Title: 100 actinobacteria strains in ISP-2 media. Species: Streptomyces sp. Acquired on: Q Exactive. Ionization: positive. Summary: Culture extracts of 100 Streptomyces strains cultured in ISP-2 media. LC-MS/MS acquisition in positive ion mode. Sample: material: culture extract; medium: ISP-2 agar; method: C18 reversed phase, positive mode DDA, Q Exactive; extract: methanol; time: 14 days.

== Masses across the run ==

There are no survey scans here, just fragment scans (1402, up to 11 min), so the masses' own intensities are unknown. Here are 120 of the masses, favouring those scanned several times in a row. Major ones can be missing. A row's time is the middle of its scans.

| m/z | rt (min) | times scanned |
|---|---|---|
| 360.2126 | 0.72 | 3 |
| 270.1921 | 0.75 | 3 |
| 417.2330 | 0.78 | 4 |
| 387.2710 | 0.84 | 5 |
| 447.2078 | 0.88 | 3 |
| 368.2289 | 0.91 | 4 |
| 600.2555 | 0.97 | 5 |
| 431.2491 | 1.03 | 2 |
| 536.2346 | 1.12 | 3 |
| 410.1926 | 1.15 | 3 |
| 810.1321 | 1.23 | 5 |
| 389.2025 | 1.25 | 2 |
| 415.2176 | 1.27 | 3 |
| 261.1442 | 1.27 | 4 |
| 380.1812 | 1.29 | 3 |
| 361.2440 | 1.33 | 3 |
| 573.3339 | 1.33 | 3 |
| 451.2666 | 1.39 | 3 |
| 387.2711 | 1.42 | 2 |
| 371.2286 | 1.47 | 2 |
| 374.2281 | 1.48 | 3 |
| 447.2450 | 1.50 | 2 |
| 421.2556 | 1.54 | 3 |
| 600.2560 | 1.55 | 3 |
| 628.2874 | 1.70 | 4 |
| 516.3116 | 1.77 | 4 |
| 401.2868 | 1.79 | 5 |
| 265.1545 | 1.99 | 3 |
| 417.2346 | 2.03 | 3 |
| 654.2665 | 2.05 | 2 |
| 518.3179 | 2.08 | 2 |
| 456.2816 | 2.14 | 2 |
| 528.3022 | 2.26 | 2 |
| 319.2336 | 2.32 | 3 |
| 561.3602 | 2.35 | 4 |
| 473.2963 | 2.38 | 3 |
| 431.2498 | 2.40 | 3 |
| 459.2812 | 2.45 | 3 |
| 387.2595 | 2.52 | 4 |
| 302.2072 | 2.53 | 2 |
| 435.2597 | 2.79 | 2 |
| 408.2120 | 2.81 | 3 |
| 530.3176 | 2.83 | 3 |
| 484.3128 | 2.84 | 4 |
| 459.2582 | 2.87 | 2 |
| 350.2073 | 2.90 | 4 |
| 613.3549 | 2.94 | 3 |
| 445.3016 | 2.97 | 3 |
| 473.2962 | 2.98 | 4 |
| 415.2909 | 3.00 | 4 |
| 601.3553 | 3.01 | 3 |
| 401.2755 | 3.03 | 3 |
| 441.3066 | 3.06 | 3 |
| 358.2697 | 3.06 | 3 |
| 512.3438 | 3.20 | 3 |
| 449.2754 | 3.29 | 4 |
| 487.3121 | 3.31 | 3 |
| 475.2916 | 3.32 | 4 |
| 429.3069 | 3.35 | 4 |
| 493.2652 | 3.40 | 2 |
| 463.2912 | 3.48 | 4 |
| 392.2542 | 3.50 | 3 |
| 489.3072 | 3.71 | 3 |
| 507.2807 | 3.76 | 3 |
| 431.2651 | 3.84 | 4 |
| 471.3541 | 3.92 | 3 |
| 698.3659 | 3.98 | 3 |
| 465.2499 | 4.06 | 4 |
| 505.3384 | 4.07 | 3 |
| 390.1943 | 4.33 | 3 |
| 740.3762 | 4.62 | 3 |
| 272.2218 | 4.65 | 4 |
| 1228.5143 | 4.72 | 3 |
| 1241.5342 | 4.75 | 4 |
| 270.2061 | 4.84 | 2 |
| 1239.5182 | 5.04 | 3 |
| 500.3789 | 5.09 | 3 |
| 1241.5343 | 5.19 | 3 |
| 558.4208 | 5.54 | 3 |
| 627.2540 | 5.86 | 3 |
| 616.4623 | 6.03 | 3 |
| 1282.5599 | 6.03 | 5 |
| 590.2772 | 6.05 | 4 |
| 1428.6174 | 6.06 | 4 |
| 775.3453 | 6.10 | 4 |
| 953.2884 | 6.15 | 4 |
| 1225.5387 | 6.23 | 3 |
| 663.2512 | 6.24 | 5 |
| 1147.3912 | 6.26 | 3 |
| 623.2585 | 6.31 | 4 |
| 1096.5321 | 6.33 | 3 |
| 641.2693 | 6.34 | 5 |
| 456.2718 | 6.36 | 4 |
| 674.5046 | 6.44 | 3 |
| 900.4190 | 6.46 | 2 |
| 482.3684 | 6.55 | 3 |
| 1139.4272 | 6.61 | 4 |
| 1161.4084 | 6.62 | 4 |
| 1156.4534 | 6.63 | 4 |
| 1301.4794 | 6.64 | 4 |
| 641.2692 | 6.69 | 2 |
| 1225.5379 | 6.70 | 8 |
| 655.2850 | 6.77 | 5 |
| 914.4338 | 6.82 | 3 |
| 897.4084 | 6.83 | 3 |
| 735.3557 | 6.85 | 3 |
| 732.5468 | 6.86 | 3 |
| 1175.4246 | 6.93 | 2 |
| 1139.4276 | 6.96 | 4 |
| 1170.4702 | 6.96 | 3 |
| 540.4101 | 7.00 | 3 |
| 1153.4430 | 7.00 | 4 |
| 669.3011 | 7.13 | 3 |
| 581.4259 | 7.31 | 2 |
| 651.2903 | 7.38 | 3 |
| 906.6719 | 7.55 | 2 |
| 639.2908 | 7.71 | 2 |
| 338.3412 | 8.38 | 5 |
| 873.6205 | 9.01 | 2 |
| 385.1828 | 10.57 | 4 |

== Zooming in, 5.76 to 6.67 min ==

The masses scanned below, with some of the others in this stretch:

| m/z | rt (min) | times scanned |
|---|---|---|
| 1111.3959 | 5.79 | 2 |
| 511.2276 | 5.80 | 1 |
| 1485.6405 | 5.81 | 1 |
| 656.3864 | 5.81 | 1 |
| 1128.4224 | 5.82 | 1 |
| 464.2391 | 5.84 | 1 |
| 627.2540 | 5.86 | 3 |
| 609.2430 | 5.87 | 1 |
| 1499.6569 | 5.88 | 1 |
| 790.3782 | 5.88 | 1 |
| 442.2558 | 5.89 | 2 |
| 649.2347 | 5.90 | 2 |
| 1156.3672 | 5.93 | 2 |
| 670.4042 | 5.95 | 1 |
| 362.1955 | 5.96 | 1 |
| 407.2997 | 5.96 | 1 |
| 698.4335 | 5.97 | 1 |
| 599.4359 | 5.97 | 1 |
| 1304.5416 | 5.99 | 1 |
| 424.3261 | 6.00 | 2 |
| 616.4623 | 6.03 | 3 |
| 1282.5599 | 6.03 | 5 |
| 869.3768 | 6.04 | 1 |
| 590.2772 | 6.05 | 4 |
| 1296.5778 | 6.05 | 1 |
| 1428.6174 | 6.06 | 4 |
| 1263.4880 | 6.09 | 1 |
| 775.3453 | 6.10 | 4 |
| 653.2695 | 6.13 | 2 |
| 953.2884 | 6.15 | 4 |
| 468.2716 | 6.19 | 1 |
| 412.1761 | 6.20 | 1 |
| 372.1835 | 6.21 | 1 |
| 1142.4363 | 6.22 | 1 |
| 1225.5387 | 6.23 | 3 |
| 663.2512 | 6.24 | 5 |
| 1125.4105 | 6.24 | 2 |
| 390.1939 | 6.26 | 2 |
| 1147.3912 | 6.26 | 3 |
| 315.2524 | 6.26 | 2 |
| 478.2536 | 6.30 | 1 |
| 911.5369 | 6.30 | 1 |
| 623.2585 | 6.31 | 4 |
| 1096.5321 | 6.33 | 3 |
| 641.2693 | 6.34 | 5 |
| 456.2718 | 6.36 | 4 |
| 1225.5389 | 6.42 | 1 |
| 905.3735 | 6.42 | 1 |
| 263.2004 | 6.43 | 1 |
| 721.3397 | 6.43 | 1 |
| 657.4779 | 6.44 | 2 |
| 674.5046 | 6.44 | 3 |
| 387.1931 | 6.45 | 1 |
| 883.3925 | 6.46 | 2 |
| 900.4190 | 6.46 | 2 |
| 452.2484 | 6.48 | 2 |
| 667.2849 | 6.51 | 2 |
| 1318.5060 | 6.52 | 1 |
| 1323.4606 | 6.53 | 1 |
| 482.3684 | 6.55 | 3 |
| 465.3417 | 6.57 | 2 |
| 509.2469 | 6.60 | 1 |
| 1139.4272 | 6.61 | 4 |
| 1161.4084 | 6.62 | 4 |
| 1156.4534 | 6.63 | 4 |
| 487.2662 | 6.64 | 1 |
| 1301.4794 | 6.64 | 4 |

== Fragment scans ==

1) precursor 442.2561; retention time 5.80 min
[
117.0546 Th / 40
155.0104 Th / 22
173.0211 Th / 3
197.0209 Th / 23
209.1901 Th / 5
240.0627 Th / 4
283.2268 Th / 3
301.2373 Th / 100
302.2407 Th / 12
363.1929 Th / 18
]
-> The ion is C19H41NO8P+. Estimated probability 1.00.
Peaks:
117.0546: C5H9O3+
155.0104: C3H8O5P+
197.0209: C5H10O6P+
209.1901: C14H25O+
301.2373: C17H33O4+
363.1929: C17H32O6P+

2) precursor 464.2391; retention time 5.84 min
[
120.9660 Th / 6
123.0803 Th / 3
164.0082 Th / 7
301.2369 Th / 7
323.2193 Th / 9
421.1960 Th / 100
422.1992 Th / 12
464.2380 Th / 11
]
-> A weak lead: LPE 14:0;O, C19H40NO8P, [M+Na]+. This ion alone may not settle the call. Estimated probability 0.72.
Peaks:
164.0082: C2H8NNaO4P+
301.2369: C17H33O4+
323.2193: C17H32NaO4+
421.1960: C17H35NaO8P+
464.2380: C19H40NNaO8P+ (precursor)

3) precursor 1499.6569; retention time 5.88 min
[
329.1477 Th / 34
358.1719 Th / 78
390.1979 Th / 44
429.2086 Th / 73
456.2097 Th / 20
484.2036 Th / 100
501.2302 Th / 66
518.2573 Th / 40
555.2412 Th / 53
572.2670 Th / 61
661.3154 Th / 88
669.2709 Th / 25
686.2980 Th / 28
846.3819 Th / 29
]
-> Not annotated.

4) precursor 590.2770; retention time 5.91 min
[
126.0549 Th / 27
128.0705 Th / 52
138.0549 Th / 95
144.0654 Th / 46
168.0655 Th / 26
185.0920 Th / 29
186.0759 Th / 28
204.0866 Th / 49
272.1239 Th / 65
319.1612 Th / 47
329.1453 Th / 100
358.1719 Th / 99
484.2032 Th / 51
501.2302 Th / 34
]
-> Small ions: 144.0654 C6H10NO3+.

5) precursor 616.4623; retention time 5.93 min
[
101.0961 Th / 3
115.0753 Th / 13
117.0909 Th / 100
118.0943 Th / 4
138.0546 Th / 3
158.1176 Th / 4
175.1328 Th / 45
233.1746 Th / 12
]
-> PPG (10), CC(O)COC(C)COC(C)COC(C)COC(C)COC(C)COC(C)COC(C)COC(C)COC(C)CO or a close isomer (C30H62O11, [M+NH4]+). Estimated probability 0.93.
Chance of each structure for C30H62O11 [M+NH4]+:
PPG (10), CC(O)COC(C)COC(C)COC(C)COC(C)COC(C)COC(C)COC(C)COC(C)COC(C)CO (47%)
CC(O)COC(C)COC(C)COC(C)COC(C)COCC(C)OCC(C)OCC(C)OCC(C)OCC(C)O (10%)
something else (43%)
Peaks:
115.0753: C6H11O2+
117.0909: C6H13O2+
175.1328: C9H19O3+
233.1746: C12H25O4+

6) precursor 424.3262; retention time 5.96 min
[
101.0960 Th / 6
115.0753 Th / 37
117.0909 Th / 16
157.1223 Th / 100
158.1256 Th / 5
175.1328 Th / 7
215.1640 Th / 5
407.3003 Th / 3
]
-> C21H46NO7+; most likely C21H42O7 as [M+NH4]+. No structure assigned. Estimated probability 0.99.
Chance of each structure for C21H42O7 [M+NH4]+:
C=CCOCC(C)OCC(C)OCC(C)OCC(C)OCC(C)OCC(C)O (46%)
something else (54%)
Peaks:
101.0960: C6H13O+
115.0753: C6H11O2+
117.0909: C6H13O2+
157.1223: C9H17O2+
175.1328: C9H19O3+
215.1640: C12H23O3+

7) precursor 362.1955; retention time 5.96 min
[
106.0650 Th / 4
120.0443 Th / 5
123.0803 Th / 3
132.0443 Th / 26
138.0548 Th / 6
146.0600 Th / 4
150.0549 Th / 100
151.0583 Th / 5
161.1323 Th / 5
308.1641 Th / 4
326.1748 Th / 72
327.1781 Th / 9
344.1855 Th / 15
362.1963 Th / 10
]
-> C20H28NO5+; most likely C20H27NO5 as [M+H]+. No structure assigned. Estimated probability 0.82.
Peaks:
120.0443: C7H6NO+
132.0443: C8H6NO+
138.0548: C7H8NO2+
146.0600: C9H8NO+
150.0549: C8H8NO2+
161.1323: C12H17+
326.1748: C20H24NO3+
344.1855: C20H26NO4+
362.1963: C20H28NO5+ (precursor)

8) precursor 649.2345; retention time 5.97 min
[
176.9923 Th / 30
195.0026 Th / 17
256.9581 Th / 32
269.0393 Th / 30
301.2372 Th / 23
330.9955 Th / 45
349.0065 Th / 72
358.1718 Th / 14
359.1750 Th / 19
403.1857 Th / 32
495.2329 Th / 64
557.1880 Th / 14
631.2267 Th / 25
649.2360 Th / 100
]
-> Not annotated.

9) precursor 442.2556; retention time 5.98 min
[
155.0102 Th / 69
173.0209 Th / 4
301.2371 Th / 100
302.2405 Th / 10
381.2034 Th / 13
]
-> Elutes with scan 2, and together they fit one molecule, C19H40NO8P, as [M+Na]+ there and [M+H]+ here. So this ion is probably C19H41NO8P+.
Peaks:
155.0102: C3H8O5P+
301.2371: C17H33O4+
381.2034: C17H34O7P+

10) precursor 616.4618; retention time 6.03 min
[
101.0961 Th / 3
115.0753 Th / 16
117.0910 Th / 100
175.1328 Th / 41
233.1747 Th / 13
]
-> PPG (10), CC(O)COC(C)COC(C)COC(C)COC(C)COC(C)COC(C)COC(C)COC(C)COC(C)CO or a close isomer (C30H62O11, [M+NH4]+). Estimated probability 0.94.
Chance of each structure for C30H62O11 [M+NH4]+:
PPG (10), CC(O)COC(C)COC(C)COC(C)COC(C)COC(C)COC(C)COC(C)COC(C)COC(C)CO (48%)
CC(O)COC(C)COC(C)COC(C)COC(C)COCC(C)OCC(C)OCC(C)OCC(C)OCC(C)O (10%)
something else (42%)
Peaks:
115.0753: C6H11O2+
117.0910: C6H13O2+
175.1328: C9H19O3+
233.1747: C12H25O4+

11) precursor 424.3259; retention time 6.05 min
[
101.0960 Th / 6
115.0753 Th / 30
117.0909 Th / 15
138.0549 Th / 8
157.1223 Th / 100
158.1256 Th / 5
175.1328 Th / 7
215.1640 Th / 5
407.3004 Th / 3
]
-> C21H46NO7+; most likely C21H42O7 as [M+NH4]+. No structure assigned. Estimated probability 0.99.
Chance of each structure for C21H42O7 [M+NH4]+:
C=CCOCC(C)OCC(C)OCC(C)OCC(C)OCC(C)OCC(C)O (46%)
something else (54%)
Peaks:
101.0960: C6H13O+
115.0753: C6H11O2+
117.0909: C6H13O2+
157.1223: C9H17O2+
175.1328: C9H19O3+
215.1640: C12H23O3+

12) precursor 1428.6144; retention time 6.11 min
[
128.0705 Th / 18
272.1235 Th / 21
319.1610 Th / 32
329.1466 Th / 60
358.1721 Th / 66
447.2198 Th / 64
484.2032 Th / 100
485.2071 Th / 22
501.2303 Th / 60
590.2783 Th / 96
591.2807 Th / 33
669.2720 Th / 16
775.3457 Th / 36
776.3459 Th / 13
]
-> No annotation.

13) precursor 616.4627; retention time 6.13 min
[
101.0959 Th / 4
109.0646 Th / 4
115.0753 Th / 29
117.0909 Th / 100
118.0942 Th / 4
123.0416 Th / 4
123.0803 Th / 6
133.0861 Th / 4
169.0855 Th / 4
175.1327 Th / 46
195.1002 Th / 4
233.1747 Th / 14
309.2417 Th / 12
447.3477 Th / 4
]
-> PPG (10), CC(O)COC(C)COC(C)COC(C)COC(C)COC(C)COC(C)COC(C)COC(C)COC(C)CO or a close isomer (C30H62O11, [M+NH4]+). Estimated probability 0.91.
Chance of each structure for C30H62O11 [M+NH4]+:
PPG (10), CC(O)COC(C)COC(C)COC(C)COC(C)COC(C)COC(C)COC(C)COC(C)COC(C)CO (46%)
CC(O)COC(C)COC(C)COC(C)COC(C)COCC(C)OCC(C)OCC(C)OCC(C)OCC(C)O (10%)
something else (44%)
Peaks:
115.0753: C6H11O2+
117.0909: C6H13O2+
123.0803: C8H11O+
175.1327: C9H19O3+
233.1747: C12H25O4+
309.2417: C19H33O3+

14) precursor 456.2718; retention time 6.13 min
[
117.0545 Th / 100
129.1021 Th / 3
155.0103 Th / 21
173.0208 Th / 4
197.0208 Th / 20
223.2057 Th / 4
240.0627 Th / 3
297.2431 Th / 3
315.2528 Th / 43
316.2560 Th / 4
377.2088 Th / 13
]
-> The ion is C20H43NO8P+. Estimated probability 0.98.
Peaks:
117.0545: C5H9O3+
155.0103: C3H8O5P+
197.0208: C5H10O6P+
315.2528: C18H35O4+
377.2088: C18H34O6P+

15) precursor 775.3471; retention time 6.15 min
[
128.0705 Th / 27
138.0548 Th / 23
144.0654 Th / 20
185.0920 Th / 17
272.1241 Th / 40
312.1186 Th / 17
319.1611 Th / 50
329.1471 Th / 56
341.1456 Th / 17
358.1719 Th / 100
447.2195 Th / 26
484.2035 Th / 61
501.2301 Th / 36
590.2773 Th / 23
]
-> Small ions: 144.0654 C6H10NO3+.

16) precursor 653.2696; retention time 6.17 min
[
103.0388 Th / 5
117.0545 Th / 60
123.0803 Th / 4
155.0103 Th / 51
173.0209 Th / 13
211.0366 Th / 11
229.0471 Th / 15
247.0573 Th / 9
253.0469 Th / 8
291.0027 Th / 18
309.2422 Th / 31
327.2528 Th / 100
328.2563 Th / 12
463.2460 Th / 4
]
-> Small ions: 117.0545 C5H9O3+, 103.0388 C4H7O3+.

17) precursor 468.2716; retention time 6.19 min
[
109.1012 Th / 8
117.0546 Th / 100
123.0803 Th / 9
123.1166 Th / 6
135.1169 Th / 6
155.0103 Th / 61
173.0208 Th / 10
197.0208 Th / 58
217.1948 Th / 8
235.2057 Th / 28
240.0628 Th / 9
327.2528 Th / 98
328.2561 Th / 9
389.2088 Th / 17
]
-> The ion is C21H43NO8P+. Estimated probability 1.00.
Peaks:
109.1012: C8H13+
117.0546: C5H9O3+
123.0803: C8H11O+
123.1166: C9H15+
135.1169: C10H15+
155.0103: C3H8O5P+
173.0208: C3H10O6P+
197.0208: C5H10O6P+
217.1948: C16H25+
235.2057: C16H27O+
240.0628: C7H15NO6P+
327.2528: C19H35O4+
389.2088: C19H34O6P+

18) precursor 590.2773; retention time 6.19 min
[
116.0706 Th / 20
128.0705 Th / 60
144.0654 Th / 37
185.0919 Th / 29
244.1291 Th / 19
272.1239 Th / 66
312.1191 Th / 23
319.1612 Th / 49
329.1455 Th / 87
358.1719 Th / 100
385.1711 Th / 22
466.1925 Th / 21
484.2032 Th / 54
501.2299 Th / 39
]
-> Small ions: 144.0654 C6H10NO3+, 116.0706 C5H10NO2+.

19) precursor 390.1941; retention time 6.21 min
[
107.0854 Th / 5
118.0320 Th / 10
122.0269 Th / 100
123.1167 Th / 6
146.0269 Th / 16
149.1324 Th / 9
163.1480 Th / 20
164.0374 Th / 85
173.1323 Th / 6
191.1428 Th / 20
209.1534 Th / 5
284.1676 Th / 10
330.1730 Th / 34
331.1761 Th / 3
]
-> C18H32NO6S+; most likely C18H31NO6S as [M+H]+. No structure assigned. Estimated probability 0.98. Class: Carboxylic acids and derivatives.
Peaks:
107.0854: C8H11+
118.0320: C4H8NOS+
122.0269: C3H8NO2S+
123.1167: C9H15+
146.0269: C5H8NO2S+
149.1324: C11H17+
163.1480: C12H19+
164.0374: C5H10NO3S+
173.1323: C13H17+
191.1428: C13H19O+
209.1534: C13H21O2+
284.1676: C15H26NO2S+
330.1730: C16H28NO4S+

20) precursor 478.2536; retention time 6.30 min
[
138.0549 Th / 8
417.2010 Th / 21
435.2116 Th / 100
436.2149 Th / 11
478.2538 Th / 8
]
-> A weak lead: LPE 15:0;O, C20H42NO8P, [M+Na]+. Estimated probability 0.84.
Peaks:
138.0549: C7H8NO2+
417.2010: C18H35NaO7P+
435.2116: C18H37NaO8P+
478.2538: C20H42NNaO8P+ (precursor)

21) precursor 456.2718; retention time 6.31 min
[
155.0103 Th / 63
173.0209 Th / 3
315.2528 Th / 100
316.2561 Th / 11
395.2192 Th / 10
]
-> Appears at about the same time as scan 20, and the two masses fit one molecule, C20H42NO8P, as [M+Na]+ there and [M+H]+ here. The ion is then C20H43NO8P+.
Peaks:
155.0103: C3H8O5P+
315.2528: C18H35O4+
395.2192: C18H36O7P+

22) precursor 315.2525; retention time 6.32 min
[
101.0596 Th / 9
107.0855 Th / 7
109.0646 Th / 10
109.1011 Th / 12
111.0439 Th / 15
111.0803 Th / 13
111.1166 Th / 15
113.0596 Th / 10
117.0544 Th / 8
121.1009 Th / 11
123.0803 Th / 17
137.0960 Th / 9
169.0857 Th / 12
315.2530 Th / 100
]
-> Best ion formula, uncertain: C18H35O4+. Estimated probability 0.80.
Peaks:
101.0596: C5H9O2+
107.0855: C8H11+
109.0646: C7H9O+
109.1011: C8H13+
111.0439: C6H7O2+
111.0803: C7H11O+
111.1166: C8H15+
113.0596: C6H9O2+
117.0544: C5H9O3+
121.1009: C9H13+
123.0803: C8H11O+
137.0960: C9H13O+
169.0857: C9H13O3+
315.2530: C18H35O4+ (precursor)

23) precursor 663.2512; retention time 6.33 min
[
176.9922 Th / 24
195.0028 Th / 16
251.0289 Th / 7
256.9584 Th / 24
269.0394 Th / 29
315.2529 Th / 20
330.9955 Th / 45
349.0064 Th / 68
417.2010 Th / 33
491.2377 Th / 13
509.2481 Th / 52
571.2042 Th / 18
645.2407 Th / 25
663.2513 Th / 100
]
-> Neutral losses: H2O to 645.2407. Formula candidates: C31H43N4O8S2+, score 0.12.

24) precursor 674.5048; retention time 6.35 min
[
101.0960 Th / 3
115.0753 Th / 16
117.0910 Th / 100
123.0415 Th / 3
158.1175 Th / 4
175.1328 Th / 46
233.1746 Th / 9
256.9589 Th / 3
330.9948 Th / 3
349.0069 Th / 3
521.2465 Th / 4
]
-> Tentatively PPG (11), CC(O)COC(C)COC(C)COC(C)COC(C)COC(C)COC(C)COC(C)COC(C)COC(C)COC(C)CO (C33H68O12, [M+NH4]+). Estimated probability 0.69. Class: Organooxygen compounds.
Chance of each structure for C33H68O12 [M+NH4]+:
PPG (11), CC(O)COC(C)COC(C)COC(C)COC(C)COC(C)COC(C)COC(C)COC(C)COC(C)COC(C)CO (69%)
something else (31%)
Peaks:
115.0753: C6H11O2+
117.0910: C6H13O2+
158.1175: C8H16NO2+
175.1328: C9H19O3+
233.1746: C12H25O4+

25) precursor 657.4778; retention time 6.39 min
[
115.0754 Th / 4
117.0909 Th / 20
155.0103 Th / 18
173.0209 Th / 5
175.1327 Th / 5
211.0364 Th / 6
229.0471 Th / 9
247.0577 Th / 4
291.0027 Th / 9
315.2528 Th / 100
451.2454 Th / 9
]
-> Likely PPG (11), CC(O)COC(C)COC(C)COC(C)COC(C)COC(C)COC(C)COC(C)COC(C)COC(C)COC(C)CO (C33H68O12, [M+H]+). Estimated probability 0.78. Class: Organooxygen compounds. A better scan would help confirm this.
Chance of each structure for C33H68O12 [M+H]+:
PPG (11), CC(O)COC(C)COC(C)COC(C)COC(C)COC(C)COC(C)COC(C)COC(C)COC(C)COC(C)CO (78%)
something else (22%)
Peaks:
117.0909: C6H13O2+
175.1327: C9H19O3+
315.2528: C18H35O4+

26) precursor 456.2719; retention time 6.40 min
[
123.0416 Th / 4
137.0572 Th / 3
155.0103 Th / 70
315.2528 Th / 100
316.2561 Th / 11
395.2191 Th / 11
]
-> Comes out with scan 20, and together they fit one molecule, C20H42NO8P, as [M+Na]+ there and [M+H]+ here. The ion is then C20H43NO8P+.
Peaks:
155.0103: C3H8O5P+
315.2528: C18H35O4+
395.2191: C18H36O7P+

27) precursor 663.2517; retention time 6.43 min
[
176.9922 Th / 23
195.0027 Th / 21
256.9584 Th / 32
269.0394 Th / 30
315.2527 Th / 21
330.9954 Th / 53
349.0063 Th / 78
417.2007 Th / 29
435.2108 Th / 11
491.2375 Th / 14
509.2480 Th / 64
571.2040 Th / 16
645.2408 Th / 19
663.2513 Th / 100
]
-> Neutral losses: H2O to 645.2408. Formula candidates: C31H43N4O8S2+, score 0.09.

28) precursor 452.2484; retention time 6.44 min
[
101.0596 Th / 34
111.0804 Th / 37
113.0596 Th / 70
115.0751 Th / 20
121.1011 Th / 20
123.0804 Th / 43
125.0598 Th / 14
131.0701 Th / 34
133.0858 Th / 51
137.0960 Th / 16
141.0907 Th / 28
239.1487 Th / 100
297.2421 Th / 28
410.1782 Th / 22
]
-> Best ion formula, uncertain: C20H38NO10+. This ion alone may not settle the call. Estimated probability 0.66.
Peaks:
101.0596: C5H9O2+
111.0804: C7H11O+
113.0596: C6H9O2+
115.0751: C6H11O2+
121.1011: C9H13+
123.0804: C8H11O+
125.0598: C7H9O2+
131.0701: C6H11O3+
133.0858: C6H13O3+
137.0960: C9H13O+
141.0907: C8H13O2+
239.1487: C10H23O6+
297.2421: C18H33O3+

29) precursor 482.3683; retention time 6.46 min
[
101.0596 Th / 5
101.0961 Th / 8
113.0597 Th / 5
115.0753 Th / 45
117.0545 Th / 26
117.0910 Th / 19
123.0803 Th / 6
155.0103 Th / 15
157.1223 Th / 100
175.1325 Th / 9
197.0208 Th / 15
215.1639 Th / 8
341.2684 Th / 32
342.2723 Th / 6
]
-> C24H52NO8+; most likely C24H48O8 as [M+NH4]+. No structure assigned. Estimated probability 0.92. Class: Organooxygen compounds.
Chance of each structure for C24H48O8 [M+NH4]+:
C=CCOCC(C)OCC(C)OCC(C)OCC(C)OCC(C)OCC(C)OCC(C)O (in silico) (17%)
something else (83%)
Peaks:
101.0596: C5H9O2+
101.0961: C6H13O+
113.0597: C6H9O2+
115.0753: C6H11O2+
117.0545: C5H9O3+
117.0910: C6H13O2+
123.0803: C8H11O+
157.1223: C9H17O2+
175.1325: C9H19O3+
215.1639: C12H23O3+

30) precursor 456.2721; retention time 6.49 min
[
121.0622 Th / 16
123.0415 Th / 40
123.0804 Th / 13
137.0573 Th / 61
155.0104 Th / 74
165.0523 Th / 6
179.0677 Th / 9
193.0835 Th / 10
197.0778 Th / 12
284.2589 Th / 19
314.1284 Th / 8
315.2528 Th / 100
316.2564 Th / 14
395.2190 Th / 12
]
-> Elutes with scan 20, and together they fit one molecule, C20H42NO8P, as [M+Na]+ there and [M+H]+ here. A weak lead: LPE 15:0;O, C20H42NO8P, [M+H]+. This ion alone may not settle the call. Estimated probability 0.67.
Peaks:
123.0804: C8H11O+
155.0104: C3H8O5P+
284.2589: C17H34NO2+
315.2528: C18H35O4+
395.2190: C18H36O7P+

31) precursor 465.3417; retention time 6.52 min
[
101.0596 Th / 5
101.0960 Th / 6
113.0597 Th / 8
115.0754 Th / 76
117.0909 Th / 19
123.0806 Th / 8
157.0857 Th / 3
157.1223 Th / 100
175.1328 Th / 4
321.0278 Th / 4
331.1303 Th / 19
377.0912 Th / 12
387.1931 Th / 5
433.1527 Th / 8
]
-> Elutes with scan 29, and the two masses fit one molecule, C24H48O8, as [M+NH4]+ there and [M+H]+ here. The ion is then C24H49O8+.
Peaks:
101.0596: C5H9O2+
101.0960: C6H13O+
113.0597: C6H9O2+
115.0754: C6H11O2+
117.0909: C6H13O2+
123.0806: C8H11O+
157.1223: C9H17O2+
175.1328: C9H19O3+

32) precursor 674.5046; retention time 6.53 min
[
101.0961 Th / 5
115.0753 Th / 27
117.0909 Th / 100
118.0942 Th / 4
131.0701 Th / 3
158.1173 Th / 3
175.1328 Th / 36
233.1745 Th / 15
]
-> Tentatively PPG (11), CC(O)COC(C)COC(C)COC(C)COC(C)COC(C)COC(C)COC(C)COC(C)COC(C)COC(C)CO (C33H68O12, [M+NH4]+). Estimated probability 0.70. Class: Organooxygen compounds.
Chance of each structure for C33H68O12 [M+NH4]+:
PPG (11), CC(O)COC(C)COC(C)COC(C)COC(C)COC(C)COC(C)COC(C)COC(C)COC(C)COC(C)CO (70%)
something else (30%)
Peaks:
101.0961: C6H13O+
115.0753: C6H11O2+
117.0909: C6H13O2+
175.1328: C9H19O3+
233.1745: C12H25O4+

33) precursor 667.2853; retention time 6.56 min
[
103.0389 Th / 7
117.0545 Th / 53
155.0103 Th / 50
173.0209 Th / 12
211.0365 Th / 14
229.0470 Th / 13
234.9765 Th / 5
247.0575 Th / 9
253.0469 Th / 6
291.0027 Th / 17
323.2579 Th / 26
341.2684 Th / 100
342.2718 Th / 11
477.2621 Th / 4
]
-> Small ions: 117.0545 C5H9O3+, 103.0389 C4H7O3+.

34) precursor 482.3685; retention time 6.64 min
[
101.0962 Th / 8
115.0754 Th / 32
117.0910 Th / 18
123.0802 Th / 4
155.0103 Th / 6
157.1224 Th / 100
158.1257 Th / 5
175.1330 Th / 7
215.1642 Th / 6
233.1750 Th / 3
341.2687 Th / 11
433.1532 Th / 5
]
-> C24H52NO8+; most likely C24H48O8 as [M+NH4]+. No structure assigned. Estimated probability 0.96.
Chance of each structure for C24H48O8 [M+NH4]+:
C=CCOCC(C)OCC(C)OCC(C)OCC(C)OCC(C)OCC(C)OCC(C)O (in silico) (17%)
something else (83%)
Peaks:
101.0962: C6H13O+
115.0754: C6H11O2+
117.0910: C6H13O2+
157.1224: C9H17O2+
175.1330: C9H19O3+
215.1642: C12H23O3+

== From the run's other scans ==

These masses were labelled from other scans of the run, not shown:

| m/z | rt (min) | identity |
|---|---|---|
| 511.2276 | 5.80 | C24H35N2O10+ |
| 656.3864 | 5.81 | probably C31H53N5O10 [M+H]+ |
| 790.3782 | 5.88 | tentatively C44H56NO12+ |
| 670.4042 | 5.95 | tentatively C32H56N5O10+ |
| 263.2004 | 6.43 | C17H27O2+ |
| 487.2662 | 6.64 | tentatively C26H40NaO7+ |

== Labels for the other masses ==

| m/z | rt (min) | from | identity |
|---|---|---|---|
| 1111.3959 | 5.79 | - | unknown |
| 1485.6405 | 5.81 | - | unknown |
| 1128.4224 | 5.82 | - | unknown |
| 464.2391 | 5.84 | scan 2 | tentatively LPE 14:0;O, C19H40NO8P [M+Na]+ |
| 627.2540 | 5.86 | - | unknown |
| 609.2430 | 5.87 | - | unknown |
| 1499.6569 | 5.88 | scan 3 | unknown |
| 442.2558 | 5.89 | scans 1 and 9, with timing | probably [M+H]+ of the molecule that gives 464.2391 (tentatively LPE 14:0;O) |
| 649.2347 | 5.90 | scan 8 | unknown |
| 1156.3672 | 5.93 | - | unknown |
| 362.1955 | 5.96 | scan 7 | probably C20H27NO5 [M+H]+ |
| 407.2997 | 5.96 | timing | probably [M+H]+ of the molecule that gives 424.3261 (C21H42O7) |
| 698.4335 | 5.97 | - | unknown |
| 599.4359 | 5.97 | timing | probably [M+H]+ of the molecule that gives 616.4623 (PPG (10) or an isomer), usually a lab contaminant |
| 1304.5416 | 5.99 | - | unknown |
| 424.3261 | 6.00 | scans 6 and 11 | probably C21H42O7 [M+NH4]+ |
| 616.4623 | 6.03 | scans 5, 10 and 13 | PPG (10) or an isomer, C30H62O11 [M+NH4]+, usually a lab contaminant |
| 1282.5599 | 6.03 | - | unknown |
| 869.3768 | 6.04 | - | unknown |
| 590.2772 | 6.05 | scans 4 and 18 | unknown |
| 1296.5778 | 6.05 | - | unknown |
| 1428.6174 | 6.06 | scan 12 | unknown |
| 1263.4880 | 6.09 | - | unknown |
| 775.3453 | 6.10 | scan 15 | unknown |
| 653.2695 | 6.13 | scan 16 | unknown |
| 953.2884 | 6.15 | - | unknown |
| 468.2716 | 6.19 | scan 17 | C21H43NO8P+ |
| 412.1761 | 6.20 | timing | probably [M+Na]+ of the molecule that gives 390.1939 (C18H31NO6S) |
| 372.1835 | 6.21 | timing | probably [M+H-H2O]+ of the molecule that gives 390.1939 (C18H31NO6S) |
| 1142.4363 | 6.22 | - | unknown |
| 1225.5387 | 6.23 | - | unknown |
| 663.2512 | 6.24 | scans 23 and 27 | unknown |
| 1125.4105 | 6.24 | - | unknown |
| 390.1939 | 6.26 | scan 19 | probably C18H31NO6S [M+H]+ |
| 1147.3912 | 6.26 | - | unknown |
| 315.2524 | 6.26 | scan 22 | tentatively C18H35O4+ |
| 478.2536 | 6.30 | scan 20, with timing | probably [M+Na]+ of the molecule that gives 456.2718 (tentatively LPE 15:0;O) |
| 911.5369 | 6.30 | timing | probably [2M+H]+ of the molecule that gives 456.2718 (tentatively LPE 15:0;O) |
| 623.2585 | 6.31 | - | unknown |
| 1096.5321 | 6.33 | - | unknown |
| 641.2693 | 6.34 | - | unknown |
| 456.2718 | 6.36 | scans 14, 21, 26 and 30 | tentatively LPE 15:0;O, C20H42NO8P [M+H]+ |
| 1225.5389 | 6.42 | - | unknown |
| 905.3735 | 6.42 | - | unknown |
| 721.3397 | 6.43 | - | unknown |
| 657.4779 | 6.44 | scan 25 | likely PPG (11), C33H68O12 [M+H]+, usually a lab contaminant |
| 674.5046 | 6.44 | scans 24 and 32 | tentatively PPG (11), C33H68O12 [M+NH4]+, usually a lab contaminant |
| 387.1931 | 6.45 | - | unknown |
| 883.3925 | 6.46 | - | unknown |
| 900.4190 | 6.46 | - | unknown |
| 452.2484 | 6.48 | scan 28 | tentatively C20H38NO10+ |
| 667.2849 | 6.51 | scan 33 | unknown |
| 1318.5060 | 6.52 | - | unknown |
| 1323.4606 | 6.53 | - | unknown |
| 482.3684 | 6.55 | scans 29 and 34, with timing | probably [M+NH4]+ of the molecule that gives 465.3417 (C24H48O8) |
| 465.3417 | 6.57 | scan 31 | probably C24H48O8 [M+H]+ |
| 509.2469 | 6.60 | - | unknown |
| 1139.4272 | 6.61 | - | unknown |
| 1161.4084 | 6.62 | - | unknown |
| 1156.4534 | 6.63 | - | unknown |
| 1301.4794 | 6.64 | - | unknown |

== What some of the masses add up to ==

- At 5.84 min, 2 masses probably come from one molecule, tentatively LPE 14:0;O (C19H40NO8P): 464.2391 [M+Na]+ and 442.2558 [M+H]+.
- At 6.00 min, 2 masses probably come from one molecule, C21H42O7: 424.3261 [M+NH4]+ and 407.2997 [M+H]+.
- At 6.03 min, 2 masses probably come from one molecule, PPG (10) or an isomer (C30H62O11), usually a lab contaminant: 616.4623 [M+NH4]+ and 599.4359 [M+H]+.
- At 6.26 min, 3 masses probably come from one molecule, C18H31NO6S: 390.1939 [M+H]+, 412.1761 [M+Na]+ and 372.1835 [M+H-H2O]+.
- At 6.36 min, 3 masses probably come from one molecule, tentatively LPE 15:0;O (C20H42NO8P): 456.2718 [M+H]+, 478.2536 [M+Na]+ and 911.5369 [2M+H]+.
- At 6.57 min, 2 masses probably come from one molecule, C24H48O8: 465.3417 [M+H]+ and 482.3684 [M+NH4]+.